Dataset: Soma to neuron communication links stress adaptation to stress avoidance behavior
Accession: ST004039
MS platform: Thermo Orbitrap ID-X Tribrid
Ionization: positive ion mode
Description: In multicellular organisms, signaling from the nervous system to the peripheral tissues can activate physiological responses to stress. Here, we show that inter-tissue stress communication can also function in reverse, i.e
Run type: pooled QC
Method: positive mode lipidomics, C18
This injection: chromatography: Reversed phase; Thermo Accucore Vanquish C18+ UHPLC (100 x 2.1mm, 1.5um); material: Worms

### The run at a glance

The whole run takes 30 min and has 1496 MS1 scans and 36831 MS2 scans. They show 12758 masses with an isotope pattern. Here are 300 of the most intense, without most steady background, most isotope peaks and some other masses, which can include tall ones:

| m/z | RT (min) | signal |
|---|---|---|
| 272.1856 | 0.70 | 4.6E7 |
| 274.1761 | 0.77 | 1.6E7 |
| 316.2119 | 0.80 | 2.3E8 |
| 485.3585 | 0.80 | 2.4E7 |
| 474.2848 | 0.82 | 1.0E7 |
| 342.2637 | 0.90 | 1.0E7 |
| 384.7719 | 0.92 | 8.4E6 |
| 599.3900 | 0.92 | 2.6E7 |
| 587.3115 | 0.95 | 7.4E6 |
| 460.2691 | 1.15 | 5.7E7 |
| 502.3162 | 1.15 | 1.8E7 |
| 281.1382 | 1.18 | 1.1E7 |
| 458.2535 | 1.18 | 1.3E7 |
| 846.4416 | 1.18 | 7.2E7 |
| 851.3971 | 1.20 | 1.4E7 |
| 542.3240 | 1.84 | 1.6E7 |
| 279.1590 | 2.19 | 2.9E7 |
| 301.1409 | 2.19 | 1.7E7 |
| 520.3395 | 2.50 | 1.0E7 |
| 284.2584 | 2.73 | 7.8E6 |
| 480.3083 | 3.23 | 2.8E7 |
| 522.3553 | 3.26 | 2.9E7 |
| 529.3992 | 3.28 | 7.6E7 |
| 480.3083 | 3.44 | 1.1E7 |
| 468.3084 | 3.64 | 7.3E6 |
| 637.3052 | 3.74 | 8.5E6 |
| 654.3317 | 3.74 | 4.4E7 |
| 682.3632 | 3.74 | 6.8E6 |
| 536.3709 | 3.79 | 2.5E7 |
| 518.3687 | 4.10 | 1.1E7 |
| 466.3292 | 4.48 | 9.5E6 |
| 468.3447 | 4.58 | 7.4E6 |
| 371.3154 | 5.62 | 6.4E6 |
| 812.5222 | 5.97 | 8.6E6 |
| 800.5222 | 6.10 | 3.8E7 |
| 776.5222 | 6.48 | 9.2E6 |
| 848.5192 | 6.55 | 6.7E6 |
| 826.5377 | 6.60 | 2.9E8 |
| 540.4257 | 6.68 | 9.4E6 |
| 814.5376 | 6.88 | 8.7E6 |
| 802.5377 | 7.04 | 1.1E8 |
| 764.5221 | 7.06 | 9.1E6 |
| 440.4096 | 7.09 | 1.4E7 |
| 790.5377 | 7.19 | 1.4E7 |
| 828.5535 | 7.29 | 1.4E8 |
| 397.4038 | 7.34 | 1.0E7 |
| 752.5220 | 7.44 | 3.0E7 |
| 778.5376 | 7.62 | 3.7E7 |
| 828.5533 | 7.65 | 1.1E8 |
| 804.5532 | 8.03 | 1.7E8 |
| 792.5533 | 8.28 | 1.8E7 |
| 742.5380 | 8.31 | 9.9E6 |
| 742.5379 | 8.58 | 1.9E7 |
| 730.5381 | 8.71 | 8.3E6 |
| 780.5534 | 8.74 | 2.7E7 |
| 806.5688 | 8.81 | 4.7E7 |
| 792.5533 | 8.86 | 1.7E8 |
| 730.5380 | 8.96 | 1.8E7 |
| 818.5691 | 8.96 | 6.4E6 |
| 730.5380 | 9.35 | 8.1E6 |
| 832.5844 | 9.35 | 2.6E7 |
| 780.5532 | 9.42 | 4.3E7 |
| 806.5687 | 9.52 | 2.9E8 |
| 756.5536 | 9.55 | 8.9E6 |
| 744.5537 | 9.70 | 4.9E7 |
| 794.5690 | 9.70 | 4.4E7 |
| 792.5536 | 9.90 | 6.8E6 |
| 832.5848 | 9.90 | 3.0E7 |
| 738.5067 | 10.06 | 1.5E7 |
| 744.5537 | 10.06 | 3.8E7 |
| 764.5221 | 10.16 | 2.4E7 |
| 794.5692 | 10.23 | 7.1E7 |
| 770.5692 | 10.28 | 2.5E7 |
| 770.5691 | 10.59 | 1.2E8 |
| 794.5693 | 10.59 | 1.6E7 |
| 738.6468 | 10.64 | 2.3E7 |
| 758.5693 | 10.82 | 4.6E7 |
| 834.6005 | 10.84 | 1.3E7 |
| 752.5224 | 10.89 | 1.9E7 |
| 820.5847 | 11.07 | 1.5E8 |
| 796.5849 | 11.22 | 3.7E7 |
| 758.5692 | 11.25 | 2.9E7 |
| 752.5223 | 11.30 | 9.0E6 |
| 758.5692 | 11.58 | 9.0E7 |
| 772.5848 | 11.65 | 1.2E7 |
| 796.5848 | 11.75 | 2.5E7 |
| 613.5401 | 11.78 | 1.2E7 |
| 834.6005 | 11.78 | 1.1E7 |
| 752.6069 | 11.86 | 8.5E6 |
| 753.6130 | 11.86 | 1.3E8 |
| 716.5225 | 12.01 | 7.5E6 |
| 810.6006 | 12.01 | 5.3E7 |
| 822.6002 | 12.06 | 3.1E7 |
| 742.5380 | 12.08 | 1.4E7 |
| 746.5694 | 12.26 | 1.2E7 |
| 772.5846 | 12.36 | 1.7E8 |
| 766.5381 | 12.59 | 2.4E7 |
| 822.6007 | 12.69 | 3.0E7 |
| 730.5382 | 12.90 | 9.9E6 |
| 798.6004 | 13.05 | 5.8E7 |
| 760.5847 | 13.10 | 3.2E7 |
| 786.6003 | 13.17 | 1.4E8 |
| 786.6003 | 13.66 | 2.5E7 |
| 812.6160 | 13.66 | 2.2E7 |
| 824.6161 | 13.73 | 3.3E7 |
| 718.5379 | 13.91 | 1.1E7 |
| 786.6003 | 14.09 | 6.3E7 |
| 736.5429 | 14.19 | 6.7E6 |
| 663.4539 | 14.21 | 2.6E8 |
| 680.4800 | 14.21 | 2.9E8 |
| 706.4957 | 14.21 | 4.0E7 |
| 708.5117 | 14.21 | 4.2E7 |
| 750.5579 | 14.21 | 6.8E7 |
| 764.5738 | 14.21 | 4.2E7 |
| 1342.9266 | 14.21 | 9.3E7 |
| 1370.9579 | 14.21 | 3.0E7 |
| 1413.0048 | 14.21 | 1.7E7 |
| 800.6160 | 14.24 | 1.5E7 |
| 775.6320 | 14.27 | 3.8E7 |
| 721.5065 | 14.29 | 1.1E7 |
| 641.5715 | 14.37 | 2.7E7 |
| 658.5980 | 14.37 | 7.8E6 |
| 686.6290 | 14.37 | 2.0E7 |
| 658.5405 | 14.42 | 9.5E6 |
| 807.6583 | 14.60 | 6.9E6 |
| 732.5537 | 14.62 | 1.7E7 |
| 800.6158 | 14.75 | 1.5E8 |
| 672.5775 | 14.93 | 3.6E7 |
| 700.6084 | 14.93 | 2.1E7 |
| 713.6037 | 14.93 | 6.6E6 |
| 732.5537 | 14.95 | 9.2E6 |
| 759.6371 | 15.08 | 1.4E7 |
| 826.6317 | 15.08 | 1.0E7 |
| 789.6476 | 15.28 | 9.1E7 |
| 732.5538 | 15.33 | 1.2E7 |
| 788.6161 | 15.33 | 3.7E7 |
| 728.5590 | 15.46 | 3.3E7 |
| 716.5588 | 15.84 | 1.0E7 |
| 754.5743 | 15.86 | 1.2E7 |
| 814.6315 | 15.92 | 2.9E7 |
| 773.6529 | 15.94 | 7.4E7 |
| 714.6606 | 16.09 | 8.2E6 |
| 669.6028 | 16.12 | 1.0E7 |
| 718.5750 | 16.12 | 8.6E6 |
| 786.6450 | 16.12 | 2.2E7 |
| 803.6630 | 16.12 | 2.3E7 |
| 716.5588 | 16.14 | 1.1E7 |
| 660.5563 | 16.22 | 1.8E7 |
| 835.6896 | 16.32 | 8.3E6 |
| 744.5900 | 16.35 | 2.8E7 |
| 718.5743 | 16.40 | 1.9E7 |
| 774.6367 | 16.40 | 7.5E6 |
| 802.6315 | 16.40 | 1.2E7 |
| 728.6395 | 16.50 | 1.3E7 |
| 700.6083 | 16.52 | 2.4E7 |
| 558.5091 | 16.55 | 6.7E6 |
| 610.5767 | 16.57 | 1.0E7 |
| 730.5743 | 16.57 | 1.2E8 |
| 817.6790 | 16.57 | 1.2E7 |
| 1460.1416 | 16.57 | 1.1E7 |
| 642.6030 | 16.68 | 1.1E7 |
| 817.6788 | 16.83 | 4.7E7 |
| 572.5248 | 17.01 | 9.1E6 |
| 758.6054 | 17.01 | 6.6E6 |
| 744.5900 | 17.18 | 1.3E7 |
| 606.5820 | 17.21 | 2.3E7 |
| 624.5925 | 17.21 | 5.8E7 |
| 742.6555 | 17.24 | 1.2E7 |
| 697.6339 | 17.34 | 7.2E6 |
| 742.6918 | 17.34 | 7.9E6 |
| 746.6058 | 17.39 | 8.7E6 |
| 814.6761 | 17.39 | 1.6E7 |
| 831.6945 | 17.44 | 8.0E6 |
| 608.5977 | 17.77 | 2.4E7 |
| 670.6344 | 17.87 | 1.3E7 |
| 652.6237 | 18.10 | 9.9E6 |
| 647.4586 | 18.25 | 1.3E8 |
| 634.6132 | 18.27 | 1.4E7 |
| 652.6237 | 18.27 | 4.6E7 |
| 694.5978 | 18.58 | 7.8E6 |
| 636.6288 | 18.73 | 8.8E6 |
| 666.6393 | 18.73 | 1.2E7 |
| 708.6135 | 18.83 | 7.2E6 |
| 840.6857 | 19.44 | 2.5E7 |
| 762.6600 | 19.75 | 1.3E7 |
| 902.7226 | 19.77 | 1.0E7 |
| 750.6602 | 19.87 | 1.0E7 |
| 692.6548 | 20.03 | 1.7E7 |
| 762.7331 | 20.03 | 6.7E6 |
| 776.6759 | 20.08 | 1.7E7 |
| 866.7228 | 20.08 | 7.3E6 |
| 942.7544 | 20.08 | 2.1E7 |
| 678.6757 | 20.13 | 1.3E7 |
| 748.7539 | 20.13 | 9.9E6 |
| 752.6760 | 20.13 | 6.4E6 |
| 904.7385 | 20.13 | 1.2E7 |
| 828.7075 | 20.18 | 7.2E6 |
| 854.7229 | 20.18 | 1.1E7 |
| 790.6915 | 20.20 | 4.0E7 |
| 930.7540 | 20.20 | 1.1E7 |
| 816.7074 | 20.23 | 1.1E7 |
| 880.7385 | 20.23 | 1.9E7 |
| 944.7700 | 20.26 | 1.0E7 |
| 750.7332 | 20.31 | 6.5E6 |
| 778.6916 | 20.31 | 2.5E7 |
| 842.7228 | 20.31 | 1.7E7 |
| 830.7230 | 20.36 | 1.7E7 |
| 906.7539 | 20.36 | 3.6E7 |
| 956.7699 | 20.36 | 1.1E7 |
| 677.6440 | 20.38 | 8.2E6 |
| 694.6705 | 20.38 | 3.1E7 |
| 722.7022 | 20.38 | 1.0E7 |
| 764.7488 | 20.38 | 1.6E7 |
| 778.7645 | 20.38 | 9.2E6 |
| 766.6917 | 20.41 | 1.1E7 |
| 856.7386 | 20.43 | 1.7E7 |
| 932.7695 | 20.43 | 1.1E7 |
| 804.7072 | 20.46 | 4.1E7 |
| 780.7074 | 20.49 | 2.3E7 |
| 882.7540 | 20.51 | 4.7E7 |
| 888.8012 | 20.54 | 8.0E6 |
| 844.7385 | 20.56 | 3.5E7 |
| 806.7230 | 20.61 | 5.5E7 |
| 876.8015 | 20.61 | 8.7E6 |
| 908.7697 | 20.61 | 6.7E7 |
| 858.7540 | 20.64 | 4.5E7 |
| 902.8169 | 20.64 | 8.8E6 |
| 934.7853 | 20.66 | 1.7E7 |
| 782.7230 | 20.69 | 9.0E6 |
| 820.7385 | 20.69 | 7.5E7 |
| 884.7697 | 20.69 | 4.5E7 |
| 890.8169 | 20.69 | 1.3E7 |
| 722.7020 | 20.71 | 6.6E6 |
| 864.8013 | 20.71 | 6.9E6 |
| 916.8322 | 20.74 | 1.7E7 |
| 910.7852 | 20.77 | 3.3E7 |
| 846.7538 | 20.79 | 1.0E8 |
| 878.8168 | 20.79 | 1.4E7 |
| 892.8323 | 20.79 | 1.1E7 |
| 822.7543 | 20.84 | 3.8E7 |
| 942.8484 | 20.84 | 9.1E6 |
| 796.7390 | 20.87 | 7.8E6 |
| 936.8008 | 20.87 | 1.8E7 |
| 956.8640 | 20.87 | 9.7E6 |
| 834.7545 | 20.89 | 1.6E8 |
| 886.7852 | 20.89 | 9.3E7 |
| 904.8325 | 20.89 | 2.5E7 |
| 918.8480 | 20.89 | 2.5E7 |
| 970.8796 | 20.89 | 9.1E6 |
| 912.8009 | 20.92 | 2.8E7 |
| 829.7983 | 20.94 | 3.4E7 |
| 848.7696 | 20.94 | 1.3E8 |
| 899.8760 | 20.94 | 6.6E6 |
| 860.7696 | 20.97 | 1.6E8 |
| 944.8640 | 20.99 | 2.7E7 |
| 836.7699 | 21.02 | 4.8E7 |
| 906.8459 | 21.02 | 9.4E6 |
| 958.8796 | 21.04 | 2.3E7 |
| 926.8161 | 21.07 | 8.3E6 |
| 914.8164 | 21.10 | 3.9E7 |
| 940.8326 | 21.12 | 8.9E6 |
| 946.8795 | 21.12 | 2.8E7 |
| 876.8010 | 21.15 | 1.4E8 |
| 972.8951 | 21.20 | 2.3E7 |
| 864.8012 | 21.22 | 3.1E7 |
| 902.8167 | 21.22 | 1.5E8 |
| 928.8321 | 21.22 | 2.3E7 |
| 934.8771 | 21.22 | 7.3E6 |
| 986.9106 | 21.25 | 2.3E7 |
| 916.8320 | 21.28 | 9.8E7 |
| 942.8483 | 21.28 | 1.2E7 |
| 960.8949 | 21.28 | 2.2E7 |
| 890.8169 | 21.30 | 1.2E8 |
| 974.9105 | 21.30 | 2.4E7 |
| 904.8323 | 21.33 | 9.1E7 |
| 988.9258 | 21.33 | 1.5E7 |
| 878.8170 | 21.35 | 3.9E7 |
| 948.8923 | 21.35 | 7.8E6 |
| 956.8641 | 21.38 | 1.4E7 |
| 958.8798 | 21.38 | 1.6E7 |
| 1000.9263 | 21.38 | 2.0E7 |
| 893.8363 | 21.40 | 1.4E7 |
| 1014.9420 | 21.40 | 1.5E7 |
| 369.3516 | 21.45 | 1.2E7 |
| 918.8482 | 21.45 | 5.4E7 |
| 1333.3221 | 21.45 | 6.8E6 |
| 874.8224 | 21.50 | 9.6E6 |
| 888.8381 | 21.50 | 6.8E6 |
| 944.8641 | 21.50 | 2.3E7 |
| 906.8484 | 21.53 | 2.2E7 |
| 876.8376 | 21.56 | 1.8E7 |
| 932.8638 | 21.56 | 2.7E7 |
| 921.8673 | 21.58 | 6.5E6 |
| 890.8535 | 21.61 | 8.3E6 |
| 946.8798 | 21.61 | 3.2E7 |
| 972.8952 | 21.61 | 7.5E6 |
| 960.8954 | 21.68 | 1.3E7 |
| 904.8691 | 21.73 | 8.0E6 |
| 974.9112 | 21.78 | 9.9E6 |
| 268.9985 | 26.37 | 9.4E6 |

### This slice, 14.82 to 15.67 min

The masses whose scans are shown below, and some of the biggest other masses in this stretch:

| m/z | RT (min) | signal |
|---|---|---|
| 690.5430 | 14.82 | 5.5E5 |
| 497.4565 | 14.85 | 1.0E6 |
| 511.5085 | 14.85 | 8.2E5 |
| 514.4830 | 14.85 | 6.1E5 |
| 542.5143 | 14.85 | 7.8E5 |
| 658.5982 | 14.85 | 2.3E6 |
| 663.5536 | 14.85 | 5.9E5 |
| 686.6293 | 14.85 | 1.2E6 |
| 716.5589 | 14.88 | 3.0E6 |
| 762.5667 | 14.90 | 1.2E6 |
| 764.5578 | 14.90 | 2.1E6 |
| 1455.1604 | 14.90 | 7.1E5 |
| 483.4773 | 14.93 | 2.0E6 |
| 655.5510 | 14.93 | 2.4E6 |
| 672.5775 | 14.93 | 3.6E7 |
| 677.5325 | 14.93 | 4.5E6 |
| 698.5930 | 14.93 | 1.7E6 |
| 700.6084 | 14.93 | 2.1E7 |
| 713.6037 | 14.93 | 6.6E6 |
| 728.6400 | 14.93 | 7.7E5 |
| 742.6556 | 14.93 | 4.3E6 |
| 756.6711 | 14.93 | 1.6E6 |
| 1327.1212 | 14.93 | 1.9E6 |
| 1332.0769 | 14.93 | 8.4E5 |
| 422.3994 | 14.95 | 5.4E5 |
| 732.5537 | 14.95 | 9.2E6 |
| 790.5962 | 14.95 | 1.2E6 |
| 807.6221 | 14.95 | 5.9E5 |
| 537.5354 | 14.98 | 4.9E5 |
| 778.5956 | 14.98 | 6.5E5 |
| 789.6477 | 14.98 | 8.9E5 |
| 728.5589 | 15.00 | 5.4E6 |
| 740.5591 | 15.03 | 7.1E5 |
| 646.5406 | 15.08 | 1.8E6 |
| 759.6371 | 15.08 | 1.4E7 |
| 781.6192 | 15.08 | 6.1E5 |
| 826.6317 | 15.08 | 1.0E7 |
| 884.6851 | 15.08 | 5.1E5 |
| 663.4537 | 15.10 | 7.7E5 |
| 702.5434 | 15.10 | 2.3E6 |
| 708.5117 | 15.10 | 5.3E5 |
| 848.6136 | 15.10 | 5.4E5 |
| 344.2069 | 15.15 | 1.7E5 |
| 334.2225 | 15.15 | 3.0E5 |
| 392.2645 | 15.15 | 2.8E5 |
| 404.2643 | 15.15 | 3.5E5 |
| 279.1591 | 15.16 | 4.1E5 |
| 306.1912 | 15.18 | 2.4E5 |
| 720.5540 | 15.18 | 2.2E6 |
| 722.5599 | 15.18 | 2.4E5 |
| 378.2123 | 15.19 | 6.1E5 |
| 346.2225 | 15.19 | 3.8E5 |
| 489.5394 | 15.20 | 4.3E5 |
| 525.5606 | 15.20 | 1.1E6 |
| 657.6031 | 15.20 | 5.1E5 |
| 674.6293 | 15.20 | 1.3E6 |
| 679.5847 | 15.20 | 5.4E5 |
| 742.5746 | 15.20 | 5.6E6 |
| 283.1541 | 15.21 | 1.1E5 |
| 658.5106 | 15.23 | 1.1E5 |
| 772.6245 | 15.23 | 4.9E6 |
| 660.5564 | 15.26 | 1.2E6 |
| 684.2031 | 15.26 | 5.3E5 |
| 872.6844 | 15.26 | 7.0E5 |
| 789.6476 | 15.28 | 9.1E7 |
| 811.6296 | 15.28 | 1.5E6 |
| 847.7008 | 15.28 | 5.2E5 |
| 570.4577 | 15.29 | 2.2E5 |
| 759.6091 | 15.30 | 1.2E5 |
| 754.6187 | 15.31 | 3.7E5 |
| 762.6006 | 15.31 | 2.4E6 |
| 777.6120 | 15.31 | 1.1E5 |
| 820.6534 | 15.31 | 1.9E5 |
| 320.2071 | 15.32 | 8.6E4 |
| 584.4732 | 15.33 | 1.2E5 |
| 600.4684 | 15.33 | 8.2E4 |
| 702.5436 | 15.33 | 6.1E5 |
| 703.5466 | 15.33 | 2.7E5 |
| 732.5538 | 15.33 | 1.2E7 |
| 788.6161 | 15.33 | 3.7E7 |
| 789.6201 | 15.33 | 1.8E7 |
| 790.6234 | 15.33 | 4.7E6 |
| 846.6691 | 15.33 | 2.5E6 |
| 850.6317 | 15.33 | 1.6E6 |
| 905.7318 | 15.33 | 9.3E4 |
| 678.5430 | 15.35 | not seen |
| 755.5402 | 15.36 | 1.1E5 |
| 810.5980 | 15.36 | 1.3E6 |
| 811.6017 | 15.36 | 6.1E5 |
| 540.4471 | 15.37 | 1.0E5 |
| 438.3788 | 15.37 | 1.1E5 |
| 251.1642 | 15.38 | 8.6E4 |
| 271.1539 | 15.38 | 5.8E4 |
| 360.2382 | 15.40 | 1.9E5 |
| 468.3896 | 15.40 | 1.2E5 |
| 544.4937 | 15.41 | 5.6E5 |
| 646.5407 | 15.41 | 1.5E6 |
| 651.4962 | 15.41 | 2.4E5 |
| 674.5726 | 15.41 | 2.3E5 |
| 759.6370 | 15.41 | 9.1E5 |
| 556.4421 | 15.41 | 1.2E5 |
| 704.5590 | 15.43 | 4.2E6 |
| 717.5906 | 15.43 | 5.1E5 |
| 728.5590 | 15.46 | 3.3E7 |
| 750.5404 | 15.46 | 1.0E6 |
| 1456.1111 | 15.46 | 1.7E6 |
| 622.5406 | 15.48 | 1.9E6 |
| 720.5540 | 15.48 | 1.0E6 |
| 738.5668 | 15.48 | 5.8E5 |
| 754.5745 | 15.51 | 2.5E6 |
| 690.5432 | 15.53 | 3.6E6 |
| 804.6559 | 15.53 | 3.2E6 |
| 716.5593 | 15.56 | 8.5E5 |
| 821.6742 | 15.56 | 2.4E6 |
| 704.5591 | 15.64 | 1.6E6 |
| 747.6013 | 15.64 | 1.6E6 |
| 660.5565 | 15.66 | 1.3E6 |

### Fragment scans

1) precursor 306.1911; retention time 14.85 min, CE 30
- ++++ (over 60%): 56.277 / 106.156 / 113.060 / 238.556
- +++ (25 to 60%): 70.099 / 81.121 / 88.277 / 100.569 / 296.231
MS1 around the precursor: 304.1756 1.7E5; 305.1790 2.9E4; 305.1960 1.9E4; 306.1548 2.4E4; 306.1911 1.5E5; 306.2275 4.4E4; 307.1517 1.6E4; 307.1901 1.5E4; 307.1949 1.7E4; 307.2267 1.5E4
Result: Tentative composition C14H28NO6+. Some main peaks are unassigned, so the spectrum may be mixed.

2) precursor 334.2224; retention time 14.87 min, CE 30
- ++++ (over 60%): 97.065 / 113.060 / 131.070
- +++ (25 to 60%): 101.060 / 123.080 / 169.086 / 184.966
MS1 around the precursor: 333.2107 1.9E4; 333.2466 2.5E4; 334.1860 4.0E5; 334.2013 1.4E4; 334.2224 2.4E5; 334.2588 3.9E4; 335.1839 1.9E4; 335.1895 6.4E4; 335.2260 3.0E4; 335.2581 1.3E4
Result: Likely formula C16H28O6 ([M+NH4]+, ion C16H32NO6+). The spectrum may be mixed.
Annotated peaks:
  m/z 169.086 C9H13O3+
  m/z 131.070 C6H11O3+
  m/z 123.080 C8H11O+
  m/z 113.060 C6H9O2+
  m/z 101.060 C5H9O2+
  m/z 97.065 C6H9O+

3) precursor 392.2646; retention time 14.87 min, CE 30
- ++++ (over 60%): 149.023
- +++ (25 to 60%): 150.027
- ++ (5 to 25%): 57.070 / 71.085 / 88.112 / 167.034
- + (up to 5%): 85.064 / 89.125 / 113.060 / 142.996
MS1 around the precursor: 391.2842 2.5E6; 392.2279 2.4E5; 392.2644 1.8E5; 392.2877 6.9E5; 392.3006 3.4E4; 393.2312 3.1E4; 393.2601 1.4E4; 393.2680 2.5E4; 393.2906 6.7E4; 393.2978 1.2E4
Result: Tentative composition C19H38NO7+. Another ion of the same compound would help confirm this. The spectrum may be mixed.
Annotated peaks:
  m/z 167.034 C8H7O4+
  m/z 149.023 C8H5O3+
  m/z 113.060 C6H9O2+
  m/z 88.112 C5H14N+
  m/z 85.064 C5H9O+
  m/z 71.085 C5H11+
  m/z 57.070 C4H9+

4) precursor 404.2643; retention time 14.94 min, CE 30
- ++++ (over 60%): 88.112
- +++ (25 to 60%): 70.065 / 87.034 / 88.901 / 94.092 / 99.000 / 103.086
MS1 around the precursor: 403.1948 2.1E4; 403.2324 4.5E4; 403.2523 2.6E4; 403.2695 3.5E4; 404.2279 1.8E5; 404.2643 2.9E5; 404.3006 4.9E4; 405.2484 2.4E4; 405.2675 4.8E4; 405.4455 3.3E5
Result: Tentative composition C20H38NO7+. A better scan would help confirm this. Some main peaks are unassigned, so the spectrum may be mixed.

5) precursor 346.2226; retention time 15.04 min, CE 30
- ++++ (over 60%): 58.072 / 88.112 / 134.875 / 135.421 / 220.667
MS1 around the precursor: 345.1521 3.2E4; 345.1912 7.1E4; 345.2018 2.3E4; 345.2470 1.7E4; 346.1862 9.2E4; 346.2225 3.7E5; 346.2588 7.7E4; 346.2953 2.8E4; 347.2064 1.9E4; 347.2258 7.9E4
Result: Tentative composition C17H32NO6+. A better scan would help confirm this. Some main peaks are unassigned, so the spectrum may be mixed.

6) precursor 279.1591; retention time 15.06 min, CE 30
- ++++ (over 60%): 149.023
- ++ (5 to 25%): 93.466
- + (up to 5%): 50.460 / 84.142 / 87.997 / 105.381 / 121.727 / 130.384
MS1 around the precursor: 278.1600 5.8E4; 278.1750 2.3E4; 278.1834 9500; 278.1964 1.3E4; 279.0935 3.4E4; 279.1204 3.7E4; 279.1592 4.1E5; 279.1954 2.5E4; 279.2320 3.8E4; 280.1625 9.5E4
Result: Likely formula C16H22O4 ([M+H]+, ion C16H23O4+). A better scan would help confirm this.
Annotated peaks:
  m/z 149.023 C8H5O3+
Possible structures for C16H22O4 [M+H]+ (probability):
  0.31 Dibutyl phthalate, CCCCOC(=O)c1ccccc1C(=O)OCCCC
  0.03 Diisobutyl phthalate, CC(C)COC(=O)c1ccccc1C(=O)OCC(C)C
  0.03 Octyl hydrogen phthalate, CCCCCCCCOC(=O)c1ccccc1C(=O)O
  0.63 none of these

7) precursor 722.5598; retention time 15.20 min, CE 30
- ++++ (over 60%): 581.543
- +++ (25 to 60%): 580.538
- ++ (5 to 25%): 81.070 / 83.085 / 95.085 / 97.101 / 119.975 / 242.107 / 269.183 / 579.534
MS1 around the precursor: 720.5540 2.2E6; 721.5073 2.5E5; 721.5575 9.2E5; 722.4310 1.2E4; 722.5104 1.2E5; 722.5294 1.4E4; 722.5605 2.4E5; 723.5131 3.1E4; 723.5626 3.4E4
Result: Tentative composition C39H79NO8P+. What was isolated is the M+2 isotope of that ion.

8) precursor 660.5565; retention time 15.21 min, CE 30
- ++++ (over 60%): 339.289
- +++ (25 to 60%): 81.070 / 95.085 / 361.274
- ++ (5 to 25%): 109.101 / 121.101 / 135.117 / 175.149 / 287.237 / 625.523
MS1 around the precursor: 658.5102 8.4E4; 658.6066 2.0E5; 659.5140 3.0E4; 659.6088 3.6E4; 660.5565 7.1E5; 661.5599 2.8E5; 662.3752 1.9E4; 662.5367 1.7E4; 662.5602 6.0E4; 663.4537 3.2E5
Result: Tentative composition C41H74NO5+.
Annotated peaks:
  m/z 361.274 C23H37O3+
  m/z 339.289 C21H39O3+
  m/z 287.237 C20H31O+
  m/z 175.149 C13H19+
  m/z 135.117 C10H15+
  m/z 121.101 C9H13+
  m/z 109.101 C8H13+
  m/z 95.085 C7H11+
  m/z 81.070 C6H9+

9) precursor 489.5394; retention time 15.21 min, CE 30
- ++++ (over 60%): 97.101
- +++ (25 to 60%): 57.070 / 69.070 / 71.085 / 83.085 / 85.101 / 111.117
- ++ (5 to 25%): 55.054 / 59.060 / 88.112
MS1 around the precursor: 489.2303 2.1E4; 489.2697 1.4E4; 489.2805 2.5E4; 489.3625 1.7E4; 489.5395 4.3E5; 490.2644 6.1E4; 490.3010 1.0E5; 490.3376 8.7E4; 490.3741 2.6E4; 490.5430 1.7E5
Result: Formula only (level 4): ion C35H69+; adduct uncertain.
Annotated peaks:
  m/z 111.117 C8H15+
  m/z 97.101 C7H13+
  m/z 85.101 C6H13+
  m/z 83.085 C6H11+
  m/z 71.085 C5H11+
  m/z 69.070 C5H9+
  m/z 57.070 C4H9+
  m/z 55.054 C4H7+

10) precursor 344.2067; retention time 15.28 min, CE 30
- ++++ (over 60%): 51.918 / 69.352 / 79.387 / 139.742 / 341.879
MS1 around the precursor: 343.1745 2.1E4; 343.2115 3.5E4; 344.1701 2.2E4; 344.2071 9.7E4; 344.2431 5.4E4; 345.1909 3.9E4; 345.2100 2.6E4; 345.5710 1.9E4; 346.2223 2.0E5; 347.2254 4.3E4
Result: Tentative composition C17H30NO6+. Another ion of the same compound would help confirm this. Some main peaks are unassigned, so the spectrum may be mixed.

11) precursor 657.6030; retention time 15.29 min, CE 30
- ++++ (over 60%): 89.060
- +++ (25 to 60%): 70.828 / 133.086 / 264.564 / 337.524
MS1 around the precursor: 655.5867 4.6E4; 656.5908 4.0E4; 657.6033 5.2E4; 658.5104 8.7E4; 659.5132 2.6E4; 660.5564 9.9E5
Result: The ion is C40H81O6+. Some main peaks are unassigned, so the spectrum may be mixed.

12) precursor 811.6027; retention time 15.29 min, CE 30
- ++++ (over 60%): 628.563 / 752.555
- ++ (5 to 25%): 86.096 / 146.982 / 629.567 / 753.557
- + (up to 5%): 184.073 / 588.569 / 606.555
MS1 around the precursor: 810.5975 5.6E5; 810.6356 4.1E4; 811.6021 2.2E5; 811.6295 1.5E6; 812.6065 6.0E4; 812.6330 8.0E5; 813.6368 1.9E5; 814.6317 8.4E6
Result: The ion is C44H86NNaO8P+. What was isolated is the M+1 isotope of that ion. The spectrum may be mixed.

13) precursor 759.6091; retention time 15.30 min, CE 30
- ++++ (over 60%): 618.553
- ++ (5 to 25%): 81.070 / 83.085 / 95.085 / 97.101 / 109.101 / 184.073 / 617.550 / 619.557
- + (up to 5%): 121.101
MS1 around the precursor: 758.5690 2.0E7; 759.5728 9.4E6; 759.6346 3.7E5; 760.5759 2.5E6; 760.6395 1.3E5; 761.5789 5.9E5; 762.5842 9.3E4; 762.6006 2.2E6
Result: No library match. Candidate ion formulas, none certain: C42H83N2O9+, score 0.53. Under C42H83N2O9+: assigned ions: 617.550 C40H73O4+, 121.101 C9H13+, 109.101 C8H13+, 97.101 C7H13+, 95.085 C7H11+, 83.085 C6H11+, 81.070 C6H9+. The spectrum may be mixed.

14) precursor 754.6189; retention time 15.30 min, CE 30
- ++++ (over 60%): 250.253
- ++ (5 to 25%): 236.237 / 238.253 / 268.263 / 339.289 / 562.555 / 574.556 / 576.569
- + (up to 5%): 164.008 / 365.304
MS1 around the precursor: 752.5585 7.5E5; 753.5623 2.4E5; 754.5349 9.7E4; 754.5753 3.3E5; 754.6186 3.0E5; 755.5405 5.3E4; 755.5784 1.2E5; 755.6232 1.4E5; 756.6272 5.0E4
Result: A weak lead: HexCer 38:2;O2, C44H83NO8, [M+H]+. The spectrum may be mixed.
Annotated peaks:
  m/z 576.569 C38H74NO2+
  m/z 574.556 C38H72NO2+
  m/z 562.555 C37H72NO2+
  m/z 365.304 C23H41O3+
  m/z 339.289 C21H39O3+
  m/z 268.263 C17H34NO+
  m/z 250.253 C17H32N+
  m/z 238.253 C16H32N+
  m/z 236.237 C16H30N+

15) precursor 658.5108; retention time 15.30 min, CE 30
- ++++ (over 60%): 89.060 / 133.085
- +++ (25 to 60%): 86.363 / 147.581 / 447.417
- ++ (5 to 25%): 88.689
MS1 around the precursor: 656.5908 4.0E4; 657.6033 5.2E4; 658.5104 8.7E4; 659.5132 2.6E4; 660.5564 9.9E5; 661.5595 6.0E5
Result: Likely formula C33H68O11 ([M+NH4]+, ion C33H72NO11+). A better scan would help confirm this.
Annotated peaks:
  m/z 133.085 C6H13O3+
  m/z 89.060 C4H9O2+

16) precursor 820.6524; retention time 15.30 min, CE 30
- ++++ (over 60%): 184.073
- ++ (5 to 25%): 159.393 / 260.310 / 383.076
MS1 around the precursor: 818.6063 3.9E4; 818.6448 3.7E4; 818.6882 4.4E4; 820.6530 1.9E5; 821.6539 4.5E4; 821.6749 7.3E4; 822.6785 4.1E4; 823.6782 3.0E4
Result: Tentative composition C44H91N3O8P+. Another ion of the same compound would help confirm this.
Annotated peaks:
  m/z 184.073 C5H15NO4P+

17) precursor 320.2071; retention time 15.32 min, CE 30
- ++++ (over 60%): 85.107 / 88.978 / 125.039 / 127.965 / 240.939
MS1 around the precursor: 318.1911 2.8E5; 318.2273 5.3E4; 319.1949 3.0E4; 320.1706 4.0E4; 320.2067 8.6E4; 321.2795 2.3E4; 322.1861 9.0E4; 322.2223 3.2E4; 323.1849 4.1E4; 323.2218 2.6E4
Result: Tentative composition C15H30NO6+. Another ion of the same compound would help confirm this. Some main peaks are unassigned, so the spectrum may be mixed.

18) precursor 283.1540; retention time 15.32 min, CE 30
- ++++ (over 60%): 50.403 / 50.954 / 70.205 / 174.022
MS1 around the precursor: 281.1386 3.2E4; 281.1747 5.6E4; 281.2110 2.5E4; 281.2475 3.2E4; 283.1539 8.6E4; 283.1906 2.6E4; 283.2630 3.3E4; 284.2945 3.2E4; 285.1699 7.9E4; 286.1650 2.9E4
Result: Tentative composition C15H23O5+. Another ion of the same compound would help confirm this. Some main peaks are unassigned, so the spectrum may be mixed.

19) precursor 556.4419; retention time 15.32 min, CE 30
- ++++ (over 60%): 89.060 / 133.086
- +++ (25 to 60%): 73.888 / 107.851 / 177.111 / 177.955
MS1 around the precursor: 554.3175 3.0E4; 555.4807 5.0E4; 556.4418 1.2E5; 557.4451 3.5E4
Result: [M+NH4]+ of C28H58O9; a weak lead is Octaethylene glycol monododecyl ether, CCCCCCCCCCCCOCCOCCOCCOCCOCCOCCOCCOCCO or something close to it.
Annotated peaks:
  m/z 177.111 C8H17O4+
  m/z 133.086 C6H13O3+
  m/z 89.060 C4H9O2+
Possible structures for C28H58O9 [M+NH4]+ (probability):
  0.43 Octaethylene glycol monododecyl ether, CCCCCCCCCCCCOCCOCCOCCOCCOCCOCCOCCOCCO
  0.57 none of these

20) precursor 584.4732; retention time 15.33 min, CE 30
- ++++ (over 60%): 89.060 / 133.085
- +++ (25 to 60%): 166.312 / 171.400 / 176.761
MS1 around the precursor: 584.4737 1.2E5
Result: [M+NH4]+ of C30H62O9; a weak lead is CCCCCCCCCCCCCCOCCOCCOCCOCCOCCOCCOCCOCCO or something close to it. A better scan would help confirm this.
Annotated peaks:
  m/z 133.085 C6H13O3+
  m/z 89.060 C4H9O2+

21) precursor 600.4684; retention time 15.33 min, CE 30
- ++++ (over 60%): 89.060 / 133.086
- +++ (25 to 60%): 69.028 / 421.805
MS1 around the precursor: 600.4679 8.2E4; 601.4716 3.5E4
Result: [M+NH4]+ of C30H62O10; a weak lead is Polidocanol, CCCCCCCCCCCCOCCOCCOCCOCCOCCOCCOCCOCCOCCO or something close to it. Class: Organooxygen compounds.
Annotated peaks:
  m/z 133.086 C6H13O3+
  m/z 89.060 C4H9O2+
Possible structures for C30H62O10 [M+NH4]+ (probability):
  0.32 Polidocanol, CCCCCCCCCCCCOCCOCCOCCOCCOCCOCCOCCOCCOCCO
  0.12 CCCCCCOCCOCCOCCOCCOCCOCCOCCOCCOCCOCCCCCC
  0.08 CCCCCCCOCCOCCOCCOCCOCCOCCOCCOCCOCCOCCCCC
  0.48 none of these

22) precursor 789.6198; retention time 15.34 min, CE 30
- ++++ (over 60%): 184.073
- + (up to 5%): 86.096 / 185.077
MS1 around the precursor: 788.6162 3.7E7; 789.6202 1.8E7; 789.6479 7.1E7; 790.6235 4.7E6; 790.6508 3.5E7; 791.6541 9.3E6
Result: [M+H]+ of PC 36:1, C44H86NO8P. What was isolated is the M+1 isotope of that ion. The spectrum may be mixed.

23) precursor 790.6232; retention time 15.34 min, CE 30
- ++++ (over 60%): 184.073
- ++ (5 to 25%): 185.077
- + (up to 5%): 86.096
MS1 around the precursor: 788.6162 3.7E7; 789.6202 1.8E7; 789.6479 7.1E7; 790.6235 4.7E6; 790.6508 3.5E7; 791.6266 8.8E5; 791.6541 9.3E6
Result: Probably PC 36:1, C44H86NO8P, as [M+H]+. What was isolated is the M+2 isotope of that ion. The spectrum may be mixed.

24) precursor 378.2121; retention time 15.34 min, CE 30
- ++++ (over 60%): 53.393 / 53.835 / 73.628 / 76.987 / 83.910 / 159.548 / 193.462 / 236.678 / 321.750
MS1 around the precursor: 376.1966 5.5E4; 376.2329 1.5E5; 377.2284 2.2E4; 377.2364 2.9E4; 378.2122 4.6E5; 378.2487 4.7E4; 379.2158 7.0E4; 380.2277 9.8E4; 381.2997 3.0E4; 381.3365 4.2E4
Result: Tentative composition C17H32NO8+. A better scan would help confirm this. Some main peaks are unassigned, so the spectrum may be mixed.

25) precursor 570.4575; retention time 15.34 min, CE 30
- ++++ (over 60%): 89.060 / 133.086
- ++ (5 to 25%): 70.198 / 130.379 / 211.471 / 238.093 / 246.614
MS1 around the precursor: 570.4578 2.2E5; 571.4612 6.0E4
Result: Likely formula C29H60O9 ([M+NH4]+, ion C29H64NO9+).
Annotated peaks:
  m/z 133.086 C6H13O3+
  m/z 89.060 C4H9O2+

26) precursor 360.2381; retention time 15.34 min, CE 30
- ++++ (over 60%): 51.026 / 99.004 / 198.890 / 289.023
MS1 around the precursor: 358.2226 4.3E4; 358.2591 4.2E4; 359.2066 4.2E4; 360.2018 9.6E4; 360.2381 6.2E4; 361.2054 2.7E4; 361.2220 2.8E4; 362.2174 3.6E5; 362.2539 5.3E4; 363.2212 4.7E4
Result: The ion is C18H34NO6+. A better scan would help confirm this. Some main peaks are unassigned, so the spectrum may be mixed. The spectrum may be mixed.

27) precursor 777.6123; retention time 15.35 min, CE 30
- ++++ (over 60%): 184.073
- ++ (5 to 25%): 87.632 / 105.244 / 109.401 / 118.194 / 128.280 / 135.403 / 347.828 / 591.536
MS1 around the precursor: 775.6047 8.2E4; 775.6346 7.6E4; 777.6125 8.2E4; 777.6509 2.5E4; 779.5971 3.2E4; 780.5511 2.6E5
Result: A weak lead: PC 34:1, C42H82NO8P, [M+NH4]+. A better scan would help confirm this.
Annotated peaks:
  m/z 184.073 C5H15NO4P+

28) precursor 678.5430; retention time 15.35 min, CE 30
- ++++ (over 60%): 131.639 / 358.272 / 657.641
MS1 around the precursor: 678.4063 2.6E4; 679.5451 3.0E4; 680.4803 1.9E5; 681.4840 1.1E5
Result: Tentative composition C37H77NO7P+. A better scan would help confirm this. Some main peaks are unassigned, so the spectrum may be mixed.

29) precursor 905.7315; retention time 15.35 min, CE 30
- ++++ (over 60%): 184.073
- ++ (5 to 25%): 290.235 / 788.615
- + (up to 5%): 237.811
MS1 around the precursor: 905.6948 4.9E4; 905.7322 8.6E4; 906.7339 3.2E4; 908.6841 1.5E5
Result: Probably PS O-44:1, C50H98NO9P, as [M+NH4]+.
Annotated peaks:
  m/z 788.615 C44H87NO8P+
  m/z 184.073 C5H15NO4P+

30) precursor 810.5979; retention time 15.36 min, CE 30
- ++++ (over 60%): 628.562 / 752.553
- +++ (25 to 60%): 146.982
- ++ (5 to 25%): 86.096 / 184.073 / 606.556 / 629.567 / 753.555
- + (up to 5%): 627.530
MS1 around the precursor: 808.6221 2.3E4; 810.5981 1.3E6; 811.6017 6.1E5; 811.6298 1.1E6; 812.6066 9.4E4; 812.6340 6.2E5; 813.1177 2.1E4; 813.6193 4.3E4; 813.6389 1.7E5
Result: The ion is C44H86NNaO8P+. A better scan would help confirm this.
Annotated peaks:
  m/z 752.553 C41H80NNaO7P+
  m/z 628.562 C39H75NNaO3+
  m/z 627.530 C39H72NaO4+
  m/z 146.982 C2H5NaO4P+
  m/z 86.096 C5H12N+

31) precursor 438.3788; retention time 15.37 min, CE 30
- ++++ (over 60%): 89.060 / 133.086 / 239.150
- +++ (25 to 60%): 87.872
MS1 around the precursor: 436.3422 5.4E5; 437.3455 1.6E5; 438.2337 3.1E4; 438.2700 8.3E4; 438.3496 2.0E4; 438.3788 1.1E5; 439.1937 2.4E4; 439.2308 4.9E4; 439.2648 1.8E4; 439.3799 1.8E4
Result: Tentative composition C23H52NO6+. Class: Organooxygen compounds. The spectrum may be mixed.
Possible structures for C23H48O6 [M+NH4]+ (probability):
  0.09 2-[2-[2-[2-(2-tridecoxyethoxy)ethoxy]ethoxy]ethoxy]ethanol, CCCCCCCCCCCCCOCCOCCOCCOCCOCCO
  0.03 CCCCCCCCCC(CCC)OCCOCCOCCOCCOCCO
  0.88 none of these

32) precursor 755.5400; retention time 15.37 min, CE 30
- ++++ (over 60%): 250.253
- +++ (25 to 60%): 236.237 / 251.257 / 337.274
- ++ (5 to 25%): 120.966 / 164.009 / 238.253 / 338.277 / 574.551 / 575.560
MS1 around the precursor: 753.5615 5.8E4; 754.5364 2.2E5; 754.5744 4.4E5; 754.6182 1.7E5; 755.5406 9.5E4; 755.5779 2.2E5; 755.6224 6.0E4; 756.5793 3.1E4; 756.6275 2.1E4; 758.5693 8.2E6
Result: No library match. No formula scored well. The spectrum may be mixed.

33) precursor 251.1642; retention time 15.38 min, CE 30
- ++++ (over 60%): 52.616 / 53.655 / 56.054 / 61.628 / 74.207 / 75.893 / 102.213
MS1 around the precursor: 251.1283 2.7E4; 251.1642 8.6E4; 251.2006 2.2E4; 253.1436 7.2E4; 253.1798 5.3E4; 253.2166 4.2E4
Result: Tentative composition C15H23O3+. A better scan would help confirm this. Some main peaks are unassigned, so the spectrum may be mixed.

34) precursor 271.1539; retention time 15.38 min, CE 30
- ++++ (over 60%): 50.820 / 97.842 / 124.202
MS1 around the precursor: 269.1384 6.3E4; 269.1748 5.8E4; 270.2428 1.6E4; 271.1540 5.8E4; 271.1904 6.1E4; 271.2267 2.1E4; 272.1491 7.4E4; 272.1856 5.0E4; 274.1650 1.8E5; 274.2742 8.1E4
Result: Tentative composition C14H23O5+. Another ion of the same compound would help confirm this. Some main peaks are unassigned, so the spectrum may be mixed. The spectrum may be mixed.

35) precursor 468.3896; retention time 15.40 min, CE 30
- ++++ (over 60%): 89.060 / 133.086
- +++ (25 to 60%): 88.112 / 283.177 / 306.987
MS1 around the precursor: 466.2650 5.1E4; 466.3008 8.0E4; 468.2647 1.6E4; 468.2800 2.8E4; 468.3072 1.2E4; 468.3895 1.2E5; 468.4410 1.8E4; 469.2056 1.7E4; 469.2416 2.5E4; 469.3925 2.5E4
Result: Tentative composition C24H54NO7+.

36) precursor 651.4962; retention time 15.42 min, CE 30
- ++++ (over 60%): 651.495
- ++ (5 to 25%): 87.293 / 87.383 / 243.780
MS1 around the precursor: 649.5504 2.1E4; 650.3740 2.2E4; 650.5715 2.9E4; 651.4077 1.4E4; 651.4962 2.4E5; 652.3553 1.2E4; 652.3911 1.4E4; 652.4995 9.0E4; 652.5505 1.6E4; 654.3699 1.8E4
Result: The ion is C40H68NaO5+. Another ion of the same compound would help confirm this.

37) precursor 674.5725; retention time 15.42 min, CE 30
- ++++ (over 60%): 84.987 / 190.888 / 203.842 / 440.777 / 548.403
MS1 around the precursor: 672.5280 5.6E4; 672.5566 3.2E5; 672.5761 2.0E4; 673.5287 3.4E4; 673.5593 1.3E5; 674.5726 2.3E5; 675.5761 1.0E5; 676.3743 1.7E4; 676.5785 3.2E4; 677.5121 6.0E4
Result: Likely inorganic or metal-containing ion.

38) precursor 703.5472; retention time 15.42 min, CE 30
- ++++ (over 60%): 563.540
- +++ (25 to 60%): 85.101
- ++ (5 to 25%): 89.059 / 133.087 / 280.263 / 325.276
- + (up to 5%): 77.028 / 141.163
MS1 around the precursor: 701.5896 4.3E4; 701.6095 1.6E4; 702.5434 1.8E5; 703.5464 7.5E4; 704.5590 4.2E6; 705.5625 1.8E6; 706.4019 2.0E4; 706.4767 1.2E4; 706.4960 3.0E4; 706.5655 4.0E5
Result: A weak lead: PE 34:0, C39H78NO8P, [M+H-H2O]+. What was isolated is the M+1 isotope of that ion.

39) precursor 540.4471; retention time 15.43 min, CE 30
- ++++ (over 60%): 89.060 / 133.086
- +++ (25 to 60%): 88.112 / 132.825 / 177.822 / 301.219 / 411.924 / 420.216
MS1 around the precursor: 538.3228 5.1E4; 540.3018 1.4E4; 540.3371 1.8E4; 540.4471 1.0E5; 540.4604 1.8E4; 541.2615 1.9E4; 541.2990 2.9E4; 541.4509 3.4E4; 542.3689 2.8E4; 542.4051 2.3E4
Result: Tentative composition C28H62NO8+.

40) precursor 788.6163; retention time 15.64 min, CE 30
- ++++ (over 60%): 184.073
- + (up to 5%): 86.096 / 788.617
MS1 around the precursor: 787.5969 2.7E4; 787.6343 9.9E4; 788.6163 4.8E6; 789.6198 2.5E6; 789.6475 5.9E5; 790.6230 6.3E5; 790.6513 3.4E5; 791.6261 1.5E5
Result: Likely formula C44H86NO8P ([M+H]+, ion C44H87NO8P+).
Annotated peaks:
  m/z 788.617 precursor
  m/z 184.073 C5H15NO4P+

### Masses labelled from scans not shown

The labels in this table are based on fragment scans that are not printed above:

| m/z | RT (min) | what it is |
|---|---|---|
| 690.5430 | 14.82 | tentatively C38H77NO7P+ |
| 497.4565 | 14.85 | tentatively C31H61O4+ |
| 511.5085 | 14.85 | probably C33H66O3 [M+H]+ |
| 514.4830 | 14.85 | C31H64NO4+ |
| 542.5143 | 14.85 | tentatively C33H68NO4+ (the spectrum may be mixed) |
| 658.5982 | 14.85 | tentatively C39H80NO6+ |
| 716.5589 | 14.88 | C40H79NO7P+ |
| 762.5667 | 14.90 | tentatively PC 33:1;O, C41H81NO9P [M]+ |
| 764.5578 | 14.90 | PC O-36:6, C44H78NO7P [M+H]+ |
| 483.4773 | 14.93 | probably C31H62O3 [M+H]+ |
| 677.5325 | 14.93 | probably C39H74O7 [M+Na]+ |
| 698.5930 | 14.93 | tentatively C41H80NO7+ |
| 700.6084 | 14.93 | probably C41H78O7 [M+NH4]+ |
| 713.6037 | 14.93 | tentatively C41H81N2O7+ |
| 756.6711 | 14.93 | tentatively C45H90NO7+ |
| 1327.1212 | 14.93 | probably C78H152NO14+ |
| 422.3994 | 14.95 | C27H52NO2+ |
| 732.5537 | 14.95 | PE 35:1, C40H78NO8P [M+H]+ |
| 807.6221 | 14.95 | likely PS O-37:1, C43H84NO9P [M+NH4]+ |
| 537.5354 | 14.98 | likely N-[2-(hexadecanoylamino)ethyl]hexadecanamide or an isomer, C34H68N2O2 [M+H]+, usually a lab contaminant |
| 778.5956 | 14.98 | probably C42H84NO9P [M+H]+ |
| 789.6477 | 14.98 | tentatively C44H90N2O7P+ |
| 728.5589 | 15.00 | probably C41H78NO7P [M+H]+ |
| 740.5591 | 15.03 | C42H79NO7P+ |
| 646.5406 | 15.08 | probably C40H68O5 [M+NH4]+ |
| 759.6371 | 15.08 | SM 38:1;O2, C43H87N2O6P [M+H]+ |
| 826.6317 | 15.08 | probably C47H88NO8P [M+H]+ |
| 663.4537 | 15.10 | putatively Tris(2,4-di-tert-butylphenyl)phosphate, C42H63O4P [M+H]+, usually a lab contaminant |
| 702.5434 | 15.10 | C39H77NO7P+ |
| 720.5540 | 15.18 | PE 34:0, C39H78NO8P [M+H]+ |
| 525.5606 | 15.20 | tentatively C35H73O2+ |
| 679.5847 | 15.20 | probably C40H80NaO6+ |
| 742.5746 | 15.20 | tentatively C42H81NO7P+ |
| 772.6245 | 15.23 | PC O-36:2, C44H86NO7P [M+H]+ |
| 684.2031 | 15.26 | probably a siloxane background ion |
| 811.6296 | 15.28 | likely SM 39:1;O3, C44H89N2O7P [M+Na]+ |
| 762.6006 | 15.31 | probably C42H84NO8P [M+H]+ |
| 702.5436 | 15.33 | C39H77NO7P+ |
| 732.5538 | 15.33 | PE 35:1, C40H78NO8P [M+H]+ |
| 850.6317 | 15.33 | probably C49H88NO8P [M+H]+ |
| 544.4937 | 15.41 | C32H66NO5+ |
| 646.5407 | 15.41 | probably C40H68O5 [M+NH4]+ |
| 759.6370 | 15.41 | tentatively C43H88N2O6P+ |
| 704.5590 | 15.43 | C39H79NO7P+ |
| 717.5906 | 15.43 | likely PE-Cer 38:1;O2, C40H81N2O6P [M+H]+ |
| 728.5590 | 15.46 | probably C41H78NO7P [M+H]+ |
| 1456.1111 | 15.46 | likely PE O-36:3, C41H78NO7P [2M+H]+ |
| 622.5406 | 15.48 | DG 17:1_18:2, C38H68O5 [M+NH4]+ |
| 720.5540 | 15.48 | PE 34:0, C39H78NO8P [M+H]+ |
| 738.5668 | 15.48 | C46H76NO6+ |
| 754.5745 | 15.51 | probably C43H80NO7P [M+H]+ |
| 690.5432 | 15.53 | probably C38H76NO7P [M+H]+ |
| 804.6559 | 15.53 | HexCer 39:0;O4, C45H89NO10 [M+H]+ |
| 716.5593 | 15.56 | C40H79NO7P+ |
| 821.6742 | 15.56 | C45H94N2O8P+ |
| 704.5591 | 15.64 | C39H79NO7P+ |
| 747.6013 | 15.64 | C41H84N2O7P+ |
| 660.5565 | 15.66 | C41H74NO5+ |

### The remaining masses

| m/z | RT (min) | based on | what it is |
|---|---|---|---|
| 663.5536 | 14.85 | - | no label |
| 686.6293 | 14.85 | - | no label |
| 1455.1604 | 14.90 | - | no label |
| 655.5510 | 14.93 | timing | probably [M+H]+ of the molecule that gives 677.5325 (C39H74O7) |
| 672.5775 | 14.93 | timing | probably [M+NH4]+ of the molecule that gives 677.5325 (C39H74O7) |
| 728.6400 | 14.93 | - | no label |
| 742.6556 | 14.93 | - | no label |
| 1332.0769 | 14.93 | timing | probably [2M+Na]+ of the molecule that gives 677.5325 (C39H74O7) |
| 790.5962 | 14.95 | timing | probably [M+H]+ of the molecule that gives 807.6221 (likely PS O-37:1) |
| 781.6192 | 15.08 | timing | probably [M+Na]+ of the molecule that gives 759.6371 (SM 38:1;O2) |
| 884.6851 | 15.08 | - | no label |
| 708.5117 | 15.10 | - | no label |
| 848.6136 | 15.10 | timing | probably [M+Na]+ of the molecule that gives 826.6317 (C47H88NO8P) |
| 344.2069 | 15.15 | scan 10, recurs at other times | tentatively C17H30NO6+ (the spectrum may be mixed) (perhaps background, or a peak's tail) |
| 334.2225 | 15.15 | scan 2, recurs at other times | probably C16H28O6 [M+NH4]+ (the spectrum may be mixed) (perhaps background, or a peak's tail) |
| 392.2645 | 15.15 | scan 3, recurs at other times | tentatively C19H38NO7+ (the spectrum may be mixed) (perhaps background, or a peak's tail) |
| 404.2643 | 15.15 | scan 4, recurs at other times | tentatively C20H38NO7+ (the spectrum may be mixed) (perhaps background, or a peak's tail) |
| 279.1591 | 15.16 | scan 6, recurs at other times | probably C16H22O4 [M+H]+ (perhaps background, or a peak's tail) |
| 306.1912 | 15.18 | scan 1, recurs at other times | tentatively C14H28NO6+ (the spectrum may be mixed) (perhaps background, or a peak's tail) |
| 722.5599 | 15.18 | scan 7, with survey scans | probably an isotope peak of 720.5540 |
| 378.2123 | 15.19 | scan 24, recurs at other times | tentatively C17H32NO8+ (the spectrum may be mixed) (perhaps background, or a peak's tail) |
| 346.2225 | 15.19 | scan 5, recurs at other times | tentatively C17H32NO6+ (the spectrum may be mixed) (perhaps background, or a peak's tail) |
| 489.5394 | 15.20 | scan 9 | C35H69+ |
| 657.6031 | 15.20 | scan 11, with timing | probably [M+H]+ of the molecule that gives 679.5847 (C40H80O6) |
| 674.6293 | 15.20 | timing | probably [M+NH4]+ of the molecule that gives 679.5847 (C40H80O6) |
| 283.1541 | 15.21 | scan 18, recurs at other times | tentatively C15H23O5+ (the spectrum may be mixed) (perhaps background, or a peak's tail) |
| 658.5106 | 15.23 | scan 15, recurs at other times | probably C33H68O11 [M+NH4]+ (perhaps background, or a peak's tail) |
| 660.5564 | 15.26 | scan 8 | tentatively C41H74NO5+ |
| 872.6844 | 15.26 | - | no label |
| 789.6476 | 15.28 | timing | probably [M+H]+ of the molecule that gives 811.6296 (likely SM 39:1;O3) |
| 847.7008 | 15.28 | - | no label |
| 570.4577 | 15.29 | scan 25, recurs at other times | probably C29H60O9 [M+NH4]+ (perhaps background, or a peak's tail) |
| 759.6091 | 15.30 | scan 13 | no label |
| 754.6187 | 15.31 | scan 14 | tentatively HexCer 38:2;O2, C44H83NO8 [M+H]+ (the spectrum may be mixed) |
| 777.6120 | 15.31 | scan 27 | tentatively PC 34:1, C42H82NO8P [M+NH4]+ |
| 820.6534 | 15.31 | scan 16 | tentatively C44H91N3O8P+ |
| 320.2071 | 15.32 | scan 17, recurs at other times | tentatively C15H30NO6+ (the spectrum may be mixed) (perhaps background, or a peak's tail) |
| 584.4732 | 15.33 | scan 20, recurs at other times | tentatively CCCCCCCCCCCCCCOCCOCCOCCOCCOCCOCCOCCOCCO or an isomer, C30H62O9 [M+NH4]+, usually a lab contaminant (perhaps background, or a peak's tail) |
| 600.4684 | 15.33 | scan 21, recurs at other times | tentatively Polidocanol or an isomer, C30H62O10 [M+NH4]+, usually a lab contaminant (perhaps background, or a peak's tail) |
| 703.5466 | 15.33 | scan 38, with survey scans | probably an isotope peak of 702.5436 |
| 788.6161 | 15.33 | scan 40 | probably C44H86NO8P [M+H]+ |
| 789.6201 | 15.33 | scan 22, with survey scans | probably an isotope peak of 788.6161 |
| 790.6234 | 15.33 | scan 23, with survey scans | probably an isotope peak of 788.6161 |
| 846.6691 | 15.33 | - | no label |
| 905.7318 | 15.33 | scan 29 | likely PS O-44:1, C50H98NO9P [M+NH4]+ |
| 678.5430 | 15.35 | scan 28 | tentatively C37H77NO7P+ (the spectrum may be mixed) (not in the survey scan, so doubtful) |
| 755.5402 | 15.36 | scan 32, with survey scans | probably an isotope peak of 754.5364 |
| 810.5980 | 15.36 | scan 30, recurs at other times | probably C44H86NNaO8P+ (perhaps background, or a peak's tail) |
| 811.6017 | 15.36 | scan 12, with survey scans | probably an isotope peak of 810.5980 |
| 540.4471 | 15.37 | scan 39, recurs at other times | tentatively C28H62NO8+ (perhaps background, or a peak's tail) |
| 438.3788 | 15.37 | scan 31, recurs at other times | tentatively C23H52NO6+ (the spectrum may be mixed) (perhaps background, or a peak's tail) |
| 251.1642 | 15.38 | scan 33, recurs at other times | tentatively C15H23O3+ (the spectrum may be mixed) (perhaps background, or a peak's tail) |
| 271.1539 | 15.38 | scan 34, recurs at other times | tentatively C14H23O5+ (the spectrum may be mixed) (perhaps background, or a peak's tail) |
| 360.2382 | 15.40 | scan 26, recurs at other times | probably C18H34NO6+ (the spectrum may be mixed) (perhaps background, or a peak's tail) |
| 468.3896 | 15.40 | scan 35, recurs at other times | tentatively C24H54NO7+ (perhaps background, or a peak's tail) |
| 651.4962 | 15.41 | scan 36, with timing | probably [M+Na]+ of the molecule that gives 646.5407 (C40H68O5) |
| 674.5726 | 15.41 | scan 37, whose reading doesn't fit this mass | no label |
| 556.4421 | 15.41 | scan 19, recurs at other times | tentatively Octaethylene glycol monododecyl ether or an isomer, C28H58O9 [M+NH4]+, usually a lab contaminant (perhaps background, or a peak's tail) |
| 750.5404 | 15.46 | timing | probably [M+Na]+ of the molecule that gives 728.5590 (C41H78NO7P) |

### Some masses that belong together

- At 14.93 min, 4 masses probably come from one molecule, C39H74O7: 677.5325 [M+Na]+, 655.5510 [M+H]+, 672.5775 [M+NH4]+ and 1332.0769 [2M+Na]+.
- At 14.95 min, 2 masses probably come from one molecule, likely PS O-37:1 (C43H84NO9P): 807.6221 [M+NH4]+ and 790.5962 [M+H]+.
- At 15.08 min, 2 masses probably come from one molecule, SM 38:1;O2 (C43H87N2O6P): 759.6371 [M+H]+ and 781.6192 [M+Na]+.
- At 15.08 min, 2 masses probably come from one molecule, C47H88NO8P: 826.6317 [M+H]+ and 848.6136 [M+Na]+.
- At 15.20 min, 3 masses probably come from one molecule, C40H80O6: 679.5847 [M+Na]+, 657.6031 [M+H]+ and 674.6293 [M+NH4]+.
- At 15.28 min, 2 masses probably come from one molecule, likely SM 39:1;O3 (C44H89N2O7P): 811.6296 [M+Na]+ and 789.6476 [M+H]+.
- At 15.41 min, 2 masses probably come from one molecule, C40H68O5: 646.5407 [M+NH4]+ and 651.4962 [M+Na]+.
- At 15.46 min, 2 masses probably come from one molecule, C41H78NO7P: 728.5590 [M+H]+ and 750.5404 [M+Na]+.